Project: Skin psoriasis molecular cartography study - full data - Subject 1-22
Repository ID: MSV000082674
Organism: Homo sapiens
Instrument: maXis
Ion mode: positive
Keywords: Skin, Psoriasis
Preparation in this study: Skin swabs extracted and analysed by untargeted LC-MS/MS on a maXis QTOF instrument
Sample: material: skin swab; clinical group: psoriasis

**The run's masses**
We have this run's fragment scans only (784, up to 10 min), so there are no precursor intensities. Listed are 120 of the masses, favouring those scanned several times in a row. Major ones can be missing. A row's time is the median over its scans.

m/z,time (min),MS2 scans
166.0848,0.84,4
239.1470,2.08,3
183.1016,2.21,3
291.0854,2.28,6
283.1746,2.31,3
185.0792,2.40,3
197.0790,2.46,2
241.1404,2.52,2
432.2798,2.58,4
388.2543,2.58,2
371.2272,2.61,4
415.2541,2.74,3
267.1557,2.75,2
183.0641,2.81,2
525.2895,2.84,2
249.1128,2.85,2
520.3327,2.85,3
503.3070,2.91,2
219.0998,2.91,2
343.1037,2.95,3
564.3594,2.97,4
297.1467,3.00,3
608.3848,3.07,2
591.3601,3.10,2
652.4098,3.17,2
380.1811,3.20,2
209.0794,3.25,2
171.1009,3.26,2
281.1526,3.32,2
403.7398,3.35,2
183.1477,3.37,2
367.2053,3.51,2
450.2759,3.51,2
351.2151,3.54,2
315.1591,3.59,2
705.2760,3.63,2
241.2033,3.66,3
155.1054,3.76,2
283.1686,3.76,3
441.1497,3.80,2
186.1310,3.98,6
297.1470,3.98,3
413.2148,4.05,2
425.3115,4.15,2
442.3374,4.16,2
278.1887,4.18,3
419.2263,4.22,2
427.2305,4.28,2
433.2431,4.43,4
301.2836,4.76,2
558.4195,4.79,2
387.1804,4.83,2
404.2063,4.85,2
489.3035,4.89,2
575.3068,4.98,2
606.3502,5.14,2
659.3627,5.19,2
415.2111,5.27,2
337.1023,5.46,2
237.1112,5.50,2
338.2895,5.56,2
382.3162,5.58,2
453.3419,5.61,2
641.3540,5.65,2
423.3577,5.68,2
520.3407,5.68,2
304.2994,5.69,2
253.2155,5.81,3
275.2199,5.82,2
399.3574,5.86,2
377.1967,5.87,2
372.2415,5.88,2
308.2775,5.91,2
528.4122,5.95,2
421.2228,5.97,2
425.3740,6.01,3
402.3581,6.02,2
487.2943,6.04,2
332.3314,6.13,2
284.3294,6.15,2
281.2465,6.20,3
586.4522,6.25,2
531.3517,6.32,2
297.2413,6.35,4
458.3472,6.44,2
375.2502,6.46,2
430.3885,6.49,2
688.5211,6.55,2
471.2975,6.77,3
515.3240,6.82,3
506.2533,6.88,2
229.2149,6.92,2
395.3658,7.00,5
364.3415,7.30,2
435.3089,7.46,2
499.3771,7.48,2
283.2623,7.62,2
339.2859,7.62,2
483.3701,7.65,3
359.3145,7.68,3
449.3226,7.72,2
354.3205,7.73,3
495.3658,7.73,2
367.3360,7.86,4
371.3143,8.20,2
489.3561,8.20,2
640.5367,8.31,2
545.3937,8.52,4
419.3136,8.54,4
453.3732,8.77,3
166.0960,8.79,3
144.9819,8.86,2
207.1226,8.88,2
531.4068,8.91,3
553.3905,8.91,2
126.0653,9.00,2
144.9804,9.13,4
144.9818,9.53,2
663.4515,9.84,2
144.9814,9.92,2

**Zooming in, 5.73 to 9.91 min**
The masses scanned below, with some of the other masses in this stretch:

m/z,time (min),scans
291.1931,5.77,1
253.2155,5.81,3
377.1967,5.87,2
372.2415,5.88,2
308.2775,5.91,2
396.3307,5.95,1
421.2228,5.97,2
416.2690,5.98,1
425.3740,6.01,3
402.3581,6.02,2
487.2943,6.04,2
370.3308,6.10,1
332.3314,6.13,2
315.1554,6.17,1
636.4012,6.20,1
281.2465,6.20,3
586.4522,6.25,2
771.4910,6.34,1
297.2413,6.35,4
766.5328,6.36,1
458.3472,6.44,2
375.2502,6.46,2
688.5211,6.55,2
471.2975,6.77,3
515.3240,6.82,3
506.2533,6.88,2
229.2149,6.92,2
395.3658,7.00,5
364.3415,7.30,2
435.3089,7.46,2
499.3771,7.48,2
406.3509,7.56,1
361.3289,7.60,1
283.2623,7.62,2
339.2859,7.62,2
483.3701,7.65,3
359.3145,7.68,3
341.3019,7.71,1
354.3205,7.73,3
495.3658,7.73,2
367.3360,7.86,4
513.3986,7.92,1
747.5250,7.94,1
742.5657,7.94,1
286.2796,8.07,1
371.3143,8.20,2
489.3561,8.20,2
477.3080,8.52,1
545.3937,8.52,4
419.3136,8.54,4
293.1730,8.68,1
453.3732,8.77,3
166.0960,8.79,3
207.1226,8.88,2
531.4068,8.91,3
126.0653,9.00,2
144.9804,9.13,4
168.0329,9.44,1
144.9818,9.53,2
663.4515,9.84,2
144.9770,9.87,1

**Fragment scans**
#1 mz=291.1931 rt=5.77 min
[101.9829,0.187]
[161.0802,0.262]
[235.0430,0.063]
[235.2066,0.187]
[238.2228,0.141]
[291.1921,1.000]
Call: The ion is C16H28NaO3+. This ion alone may not settle the call.

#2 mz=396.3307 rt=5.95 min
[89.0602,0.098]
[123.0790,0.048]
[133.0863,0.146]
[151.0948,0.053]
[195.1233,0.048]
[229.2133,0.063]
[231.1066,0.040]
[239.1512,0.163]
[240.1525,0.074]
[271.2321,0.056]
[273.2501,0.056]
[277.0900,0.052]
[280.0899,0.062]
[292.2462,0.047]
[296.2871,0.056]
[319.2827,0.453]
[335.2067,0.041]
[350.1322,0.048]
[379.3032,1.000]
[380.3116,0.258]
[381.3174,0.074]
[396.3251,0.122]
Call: Likely formula C20H42O6 ([M+NH4]+, ion C20H46NO6+). This scan alone may not settle the call.
Fragment ions: 89.0602: C4H9O2+; 133.0863: C6H13O3+; 195.1233: C8H19O5+; 292.2462: C15H34NO4+; 319.2827: C18H39O4+ (C2H7NO2 lost); 379.3032: C20H43O6+ (NH3 lost)
Ranked candidates for C20H42O6 [M+NH4]+: 2-[2-[2-[2-(2-decoxyethoxy)ethoxy]ethoxy]ethoxy]ethanol, CCCCCCCCCCOCCOCCOCCOCCOCCO (0.28); CC(C)CCCCCCCOCCOCCOCCOCCOCCO (0.09); CCCCCCC(C)CCOCCOCCOCCOCCOCCO (0.04); CCCCC(C)CCCCOCCOCCOCCOCCOCCO (0.04); CCCCCCCC(C)COCCOCCOCCOCCOCCO (0.04); other (0.51)

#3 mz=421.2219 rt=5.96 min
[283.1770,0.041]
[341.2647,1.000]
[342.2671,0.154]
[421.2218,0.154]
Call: [M+Na]+ of C18H38O7S; probably 2-[2-(2-dodecoxyethoxy)ethoxy]ethyl hydrogen sulfate, CCCCCCCCCCCCOCCOCCOCCOS(=O)(=O)O or a near isomer.
Fragment ions: 283.1770: C12H27O7+; 341.2647: C18H38NaO4+ (SO3 lost); 421.2218: C18H38NaO7S+ precursor

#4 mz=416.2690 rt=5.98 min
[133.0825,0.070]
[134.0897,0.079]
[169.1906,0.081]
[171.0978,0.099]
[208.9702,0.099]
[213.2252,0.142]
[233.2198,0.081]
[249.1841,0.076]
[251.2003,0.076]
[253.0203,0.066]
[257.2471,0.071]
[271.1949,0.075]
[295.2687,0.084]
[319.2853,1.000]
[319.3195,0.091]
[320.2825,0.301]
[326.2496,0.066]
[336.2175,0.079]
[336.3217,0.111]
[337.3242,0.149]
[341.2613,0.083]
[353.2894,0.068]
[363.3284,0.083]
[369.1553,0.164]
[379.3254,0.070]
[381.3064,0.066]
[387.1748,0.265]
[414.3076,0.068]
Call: Comes out with scan 3, and together they fit one molecule, C18H38O7S, as [M+Na]+ there and [M+NH4]+ here. That would make the ion C18H42NO7S+.

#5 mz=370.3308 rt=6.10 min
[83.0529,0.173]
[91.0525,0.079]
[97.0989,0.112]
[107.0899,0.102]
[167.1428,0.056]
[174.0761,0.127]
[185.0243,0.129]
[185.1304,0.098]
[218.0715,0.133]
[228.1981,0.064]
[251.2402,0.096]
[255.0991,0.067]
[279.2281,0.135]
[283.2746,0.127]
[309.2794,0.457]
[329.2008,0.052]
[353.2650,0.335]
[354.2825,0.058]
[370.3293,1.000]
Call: Tentative composition C22H44NO3+.

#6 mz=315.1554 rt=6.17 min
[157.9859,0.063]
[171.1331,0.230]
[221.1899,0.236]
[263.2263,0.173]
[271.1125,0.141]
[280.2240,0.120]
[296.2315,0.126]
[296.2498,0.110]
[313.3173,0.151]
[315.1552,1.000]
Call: The ion is C17H24NaO4+. This ion alone may not settle the call. Some main peaks are unassigned, so the spectrum may be mixed.

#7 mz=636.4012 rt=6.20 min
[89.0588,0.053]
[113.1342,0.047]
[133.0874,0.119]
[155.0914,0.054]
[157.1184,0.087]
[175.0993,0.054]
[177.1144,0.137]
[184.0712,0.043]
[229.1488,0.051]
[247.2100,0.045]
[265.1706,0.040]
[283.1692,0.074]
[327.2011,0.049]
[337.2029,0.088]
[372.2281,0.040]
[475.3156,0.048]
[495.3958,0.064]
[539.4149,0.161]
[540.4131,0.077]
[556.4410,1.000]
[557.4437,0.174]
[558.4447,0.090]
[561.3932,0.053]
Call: Tentative composition C28H62NO12S+. This scan alone may not settle the call.

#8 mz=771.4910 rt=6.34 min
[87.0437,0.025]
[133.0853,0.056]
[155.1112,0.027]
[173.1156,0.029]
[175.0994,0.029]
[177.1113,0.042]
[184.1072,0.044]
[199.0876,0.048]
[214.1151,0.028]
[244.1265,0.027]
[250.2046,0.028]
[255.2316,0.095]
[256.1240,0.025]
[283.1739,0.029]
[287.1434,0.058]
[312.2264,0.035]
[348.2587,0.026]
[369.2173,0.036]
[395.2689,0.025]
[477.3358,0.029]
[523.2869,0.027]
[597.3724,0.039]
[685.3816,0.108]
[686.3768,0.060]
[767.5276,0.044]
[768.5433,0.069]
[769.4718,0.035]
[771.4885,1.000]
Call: Tentatively CCCCCCCCCc1ccc(OCCOCCOCCOCCOCCOCCOCCOCCOCCOCCOCCOCCO)cc1 (C39H72O13, [M+Na]+). This ion alone may not settle the call.
Fragment ions: 87.0437: C4H7O2+; 133.0853: C6H13O3+; 177.1113: C8H17O4+; 255.2316: C16H31O2+; 283.1739: C12H27O7+; 287.1434: C21H19O+; 523.2869: C26H44NaO9+; 685.3816: C33H58NaO13+ (C6H14 lost); 771.4885: C39H72NaO13+ precursor

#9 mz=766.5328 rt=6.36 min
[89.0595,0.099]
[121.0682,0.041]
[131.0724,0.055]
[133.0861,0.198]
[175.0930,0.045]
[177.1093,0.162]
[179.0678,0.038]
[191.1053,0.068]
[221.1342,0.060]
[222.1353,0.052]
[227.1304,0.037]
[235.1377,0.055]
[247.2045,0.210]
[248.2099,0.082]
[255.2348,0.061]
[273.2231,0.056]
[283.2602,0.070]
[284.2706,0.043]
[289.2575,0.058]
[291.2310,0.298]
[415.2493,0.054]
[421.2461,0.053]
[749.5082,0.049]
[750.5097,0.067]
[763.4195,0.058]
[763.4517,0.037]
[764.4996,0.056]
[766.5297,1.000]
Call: Appears at about the same time as scan 8, and together they fit one molecule, C39H72O13, as [M+Na]+ there and [M+NH4]+ here. Likely CCCCCCCCCc1ccc(OCCOCCOCCOCCOCCOCCOCCOCCOCCOCCOCCOCCO)cc1 (C39H72O13, [M+NH4]+).
Fragment ions: 89.0595: C4H9O2+ (piece *CCOCCO); 133.0861: C6H13O3+ (piece *CCOCCOCCO); 191.1053: C12H15O2+; 227.1304: C15H17NO+•; 247.2045: C17H27O+ (piece *CCOc1ccc(CCCCCCCCC)cc1); 273.2231: C19H29O+; 291.2310: C19H31O2+ (piece *CCOCCOc1ccc(CCCCCCCCC)cc1); 415.2493: C25H35O5+; 749.5082: C39H73O13+ (NH3 lost); 766.5297: C39H76NO13+ precursor
Ranked candidates for C39H72O13 [M+NH4]+: CCCCCCCCCc1ccc(OCCOCCOCCOCCOCCOCCOCCOCCOCCOCCOCCOCCO)cc1 (0.71); other (0.29)

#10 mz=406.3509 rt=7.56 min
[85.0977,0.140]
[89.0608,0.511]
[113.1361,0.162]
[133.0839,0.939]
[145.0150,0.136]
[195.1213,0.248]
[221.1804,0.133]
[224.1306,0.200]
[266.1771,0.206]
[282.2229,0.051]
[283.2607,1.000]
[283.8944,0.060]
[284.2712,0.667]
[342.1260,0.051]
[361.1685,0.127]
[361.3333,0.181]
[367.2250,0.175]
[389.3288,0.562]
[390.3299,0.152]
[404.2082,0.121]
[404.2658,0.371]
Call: Tentative composition C22H48NO5+. Some main peaks are unassigned, so the spectrum may be mixed.

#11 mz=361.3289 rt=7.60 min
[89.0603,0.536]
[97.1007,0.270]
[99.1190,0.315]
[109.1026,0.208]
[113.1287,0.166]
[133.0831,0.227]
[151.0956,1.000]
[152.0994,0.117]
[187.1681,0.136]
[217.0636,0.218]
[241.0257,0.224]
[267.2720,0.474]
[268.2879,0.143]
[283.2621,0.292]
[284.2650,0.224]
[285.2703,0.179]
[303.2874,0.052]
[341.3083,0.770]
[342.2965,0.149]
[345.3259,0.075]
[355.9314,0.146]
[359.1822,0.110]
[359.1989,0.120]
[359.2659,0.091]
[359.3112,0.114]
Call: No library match. No confident formula. Small ions: 97.1007 C7H13+, 89.0603 C4H9O2+. Commonly read as 89.0603 (polyethylene glycol unit), though other structures fit.

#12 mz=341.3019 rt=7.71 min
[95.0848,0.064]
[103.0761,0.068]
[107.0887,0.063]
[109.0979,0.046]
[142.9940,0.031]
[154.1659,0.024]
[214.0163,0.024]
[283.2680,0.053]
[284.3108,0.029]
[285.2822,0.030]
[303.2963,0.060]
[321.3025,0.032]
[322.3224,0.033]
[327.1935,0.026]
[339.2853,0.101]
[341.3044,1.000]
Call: Tentative composition C21H41O3+. This scan alone may not settle the call.

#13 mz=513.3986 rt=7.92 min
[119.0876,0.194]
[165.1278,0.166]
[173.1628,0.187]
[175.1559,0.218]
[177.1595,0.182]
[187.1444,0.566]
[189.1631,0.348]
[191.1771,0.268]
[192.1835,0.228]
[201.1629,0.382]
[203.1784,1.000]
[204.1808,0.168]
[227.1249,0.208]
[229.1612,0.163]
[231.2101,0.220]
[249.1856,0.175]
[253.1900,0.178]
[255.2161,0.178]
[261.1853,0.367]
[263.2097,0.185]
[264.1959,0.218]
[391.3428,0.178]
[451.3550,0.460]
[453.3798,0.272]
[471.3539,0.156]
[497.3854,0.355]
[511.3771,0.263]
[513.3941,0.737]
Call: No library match. No confident formula. Mass differences fit C3H6 to 471.3539, C2H4O2 to 453.3798.

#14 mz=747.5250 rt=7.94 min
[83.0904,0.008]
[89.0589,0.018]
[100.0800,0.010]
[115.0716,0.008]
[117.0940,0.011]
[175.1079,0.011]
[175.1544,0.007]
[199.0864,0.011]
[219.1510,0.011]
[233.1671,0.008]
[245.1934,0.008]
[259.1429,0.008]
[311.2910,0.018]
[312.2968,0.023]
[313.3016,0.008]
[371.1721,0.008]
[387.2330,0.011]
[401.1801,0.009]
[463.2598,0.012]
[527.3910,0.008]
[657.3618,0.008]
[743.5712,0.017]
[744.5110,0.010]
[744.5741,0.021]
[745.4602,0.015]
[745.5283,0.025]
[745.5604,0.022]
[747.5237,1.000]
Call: The ion is C38H76NaO12+. This ion alone may not settle the call.

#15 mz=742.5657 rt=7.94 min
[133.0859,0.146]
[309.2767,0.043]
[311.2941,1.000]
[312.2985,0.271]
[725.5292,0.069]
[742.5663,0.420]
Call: [M+NH4]+ of C38H76O12; a weak lead is CCCCCCCCCCCCCCCCCC(=O)OCCOCCOCCOCCOCCOCCOCCOCCOCCOCCO or something close to it.
Fragment ions: 133.0859: C6H13O3+; 309.2767: C20H37O2+; 311.2941: C20H39O2+; 742.5663: C38H80NO12+ precursor

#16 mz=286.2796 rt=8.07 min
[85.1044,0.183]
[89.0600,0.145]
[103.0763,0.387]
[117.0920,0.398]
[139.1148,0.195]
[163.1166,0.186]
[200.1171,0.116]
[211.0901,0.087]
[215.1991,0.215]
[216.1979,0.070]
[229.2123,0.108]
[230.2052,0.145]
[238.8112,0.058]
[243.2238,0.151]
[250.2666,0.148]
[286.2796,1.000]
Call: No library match. No confident formula.

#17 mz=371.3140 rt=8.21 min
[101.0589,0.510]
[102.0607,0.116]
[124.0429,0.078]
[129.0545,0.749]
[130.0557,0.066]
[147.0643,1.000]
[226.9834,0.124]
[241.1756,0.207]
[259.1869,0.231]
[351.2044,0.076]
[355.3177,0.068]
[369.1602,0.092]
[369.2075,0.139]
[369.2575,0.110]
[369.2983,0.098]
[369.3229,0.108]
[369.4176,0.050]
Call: The ion is C22H43O4+. This scan alone may not settle the call.
Fragment ions: 101.0589: C5H9O2+; 129.0545: C6H9O3+; 147.0643: C6H11O4+

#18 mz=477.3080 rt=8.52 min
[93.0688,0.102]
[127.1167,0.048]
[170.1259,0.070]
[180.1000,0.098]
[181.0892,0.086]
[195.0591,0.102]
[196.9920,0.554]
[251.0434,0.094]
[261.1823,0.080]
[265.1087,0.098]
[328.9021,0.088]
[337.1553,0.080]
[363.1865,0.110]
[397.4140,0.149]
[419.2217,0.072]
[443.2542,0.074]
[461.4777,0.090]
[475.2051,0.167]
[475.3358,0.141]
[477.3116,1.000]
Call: Tentative composition C26H47NaO4P+. This scan alone may not settle the call.

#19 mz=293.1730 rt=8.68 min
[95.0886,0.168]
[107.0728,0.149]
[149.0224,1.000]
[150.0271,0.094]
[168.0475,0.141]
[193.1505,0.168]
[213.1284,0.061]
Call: Tentative composition C17H25O4+. This scan alone may not settle the call.
Fragment ions: 149.0224: C8H5O3+; 213.1284: C15H17O+
Ranked candidates for C17H24O4 [M+H]+: monoisononyl phthalate, CC(C)CCCCCCOC(=O)c1ccccc1C(=O)O (0.04); 2-[(3S)-2-methyloctan-3-yl]oxycarbonylbenzoic acid, CCCCCC(OC(=O)c1ccccc1C(=O)O)C(C)C (0.03); 2-nonan-3-yloxycarbonylbenzoic acid, CCCCCCC(CC)OC(=O)c1ccccc1C(=O)O (0.03); 2-{[(3-ethylheptan-2-yl)oxy]carbonyl}benzoic acid, CCCCC(CC)C(C)OC(=O)c1ccccc1C(=O)O (0.03); other (0.87)

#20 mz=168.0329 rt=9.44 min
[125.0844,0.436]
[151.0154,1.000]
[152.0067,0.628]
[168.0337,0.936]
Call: Tentative composition C5H6N5S+. This scan alone may not settle the call.

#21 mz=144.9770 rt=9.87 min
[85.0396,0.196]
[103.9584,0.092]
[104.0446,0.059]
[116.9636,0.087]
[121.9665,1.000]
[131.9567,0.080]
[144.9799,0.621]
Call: Likely inorganic or metal-containing ion. This scan alone may not settle the call.

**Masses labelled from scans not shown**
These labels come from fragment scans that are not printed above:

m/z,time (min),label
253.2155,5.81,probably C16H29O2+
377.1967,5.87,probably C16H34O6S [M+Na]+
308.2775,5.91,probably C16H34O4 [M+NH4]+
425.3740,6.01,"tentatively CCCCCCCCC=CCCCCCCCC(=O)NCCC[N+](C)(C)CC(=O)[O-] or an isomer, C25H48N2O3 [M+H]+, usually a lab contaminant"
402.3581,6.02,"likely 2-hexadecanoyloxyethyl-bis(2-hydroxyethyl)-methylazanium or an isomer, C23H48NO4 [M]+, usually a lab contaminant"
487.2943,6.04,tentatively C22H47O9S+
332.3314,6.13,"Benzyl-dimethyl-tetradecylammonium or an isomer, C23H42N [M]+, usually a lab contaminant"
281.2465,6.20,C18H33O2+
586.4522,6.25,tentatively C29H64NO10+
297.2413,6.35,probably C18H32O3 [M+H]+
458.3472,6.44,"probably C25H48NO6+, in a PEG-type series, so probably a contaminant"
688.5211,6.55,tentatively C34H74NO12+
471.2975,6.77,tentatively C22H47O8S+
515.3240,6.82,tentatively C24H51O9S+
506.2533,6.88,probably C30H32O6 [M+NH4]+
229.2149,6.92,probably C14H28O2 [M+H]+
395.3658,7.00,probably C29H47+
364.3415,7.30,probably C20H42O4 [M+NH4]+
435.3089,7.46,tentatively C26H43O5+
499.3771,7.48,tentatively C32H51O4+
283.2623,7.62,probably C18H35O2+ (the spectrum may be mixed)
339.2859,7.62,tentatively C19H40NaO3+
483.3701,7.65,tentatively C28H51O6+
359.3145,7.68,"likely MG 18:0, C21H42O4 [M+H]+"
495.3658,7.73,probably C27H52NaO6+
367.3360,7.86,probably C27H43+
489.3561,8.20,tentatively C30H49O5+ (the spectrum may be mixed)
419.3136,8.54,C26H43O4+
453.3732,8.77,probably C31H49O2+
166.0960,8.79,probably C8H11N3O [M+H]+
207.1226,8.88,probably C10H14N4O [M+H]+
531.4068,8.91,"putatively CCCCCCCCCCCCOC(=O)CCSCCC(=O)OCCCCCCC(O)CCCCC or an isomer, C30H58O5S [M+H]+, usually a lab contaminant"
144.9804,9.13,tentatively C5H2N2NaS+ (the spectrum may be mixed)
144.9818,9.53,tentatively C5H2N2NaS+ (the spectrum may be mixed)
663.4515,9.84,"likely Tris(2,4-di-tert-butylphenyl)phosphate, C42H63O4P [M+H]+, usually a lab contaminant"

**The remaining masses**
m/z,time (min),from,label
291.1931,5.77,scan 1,probably C16H28NaO3+
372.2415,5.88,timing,probably [M+NH4]+ of the molecule that gives 377.1967 (C16H34O6S)
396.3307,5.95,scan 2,"probably C20H42O6 [M+NH4]+, in a PEG-type series, so probably a contaminant"
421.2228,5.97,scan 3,"likely 2-[2-(2-dodecoxyethoxy)ethoxy]ethyl hydrogen sulfate or an isomer, C18H38O7S [M+Na]+, usually a lab contaminant"
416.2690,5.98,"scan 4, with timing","probably [M+NH4]+ of the molecule that gives 421.2228 (C18H38O7S), usually a lab contaminant"
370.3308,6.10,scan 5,tentatively C22H44NO3+
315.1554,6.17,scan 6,probably C17H24NaO4+ (the spectrum may be mixed)
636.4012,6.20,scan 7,tentatively C28H62NO12S+
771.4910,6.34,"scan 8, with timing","probably [M+Na]+ of the molecule that gives 766.5328 (C39H72O13), usually a lab contaminant"
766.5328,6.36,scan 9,"likely CCCCCCCCCc1ccc(OCCOCCOCCOCCOCCOCCOCCOCCOCCOCCOCCOCCO)cc1, C39H72O13 [M+NH4]+, usually a lab contaminant"
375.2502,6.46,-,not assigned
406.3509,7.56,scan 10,tentatively C22H48NO5+ (the spectrum may be mixed)
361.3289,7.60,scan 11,not assigned
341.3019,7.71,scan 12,tentatively C21H41O3+
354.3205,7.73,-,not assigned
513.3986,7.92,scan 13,not assigned
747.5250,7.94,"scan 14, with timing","probably [M+Na]+ of the molecule that gives 742.5657 (C38H76O12), usually a lab contaminant"
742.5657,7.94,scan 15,"tentatively CCCCCCCCCCCCCCCCCC(=O)OCCOCCOCCOCCOCCOCCOCCOCCOCCOCCO or an isomer, C38H76O12 [M+NH4]+, usually a lab contaminant"
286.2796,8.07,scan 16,not assigned
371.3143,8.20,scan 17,probably C22H43O4+
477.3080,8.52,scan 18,tentatively C26H47NaO4P+
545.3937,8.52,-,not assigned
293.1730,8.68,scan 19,tentatively C17H25O4+
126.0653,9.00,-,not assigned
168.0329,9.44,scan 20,tentatively C5H6N5S+
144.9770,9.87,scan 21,probably an inorganic or metal-containing ion

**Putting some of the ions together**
- At 5.87 min, 2 masses probably come from one molecule, C16H34O6S: 377.1967 [M+Na]+ and 372.2415 [M+NH4]+.
- At 5.97 min, 2 masses probably come from one molecule, likely 2-[2-(2-dodecoxyethoxy)ethoxy]ethyl hydrogen sulfate or an isomer (C18H38O7S), usually a lab contaminant: 421.2228 [M+Na]+ and 416.2690 [M+NH4]+.
- At 6.36 min, 2 masses probably come from one molecule, likely CCCCCCCCCc1ccc(OCCOCCOCCOCCOCCOCCOCCOCCOCCOCCOCCOCCO)cc1 (C39H72O13), usually a lab contaminant: 766.5328 [M+NH4]+ and 771.4910 [M+Na]+.
- At 7.94 min, 2 masses probably come from one molecule, tentatively CCCCCCCCCCCCCCCCCC(=O)OCCOCCOCCOCCOCCOCCOCCOCCOCCOCCO or an isomer (C38H76O12), usually a lab contaminant: 742.5657 [M+NH4]+ and 747.5250 [M+Na]+.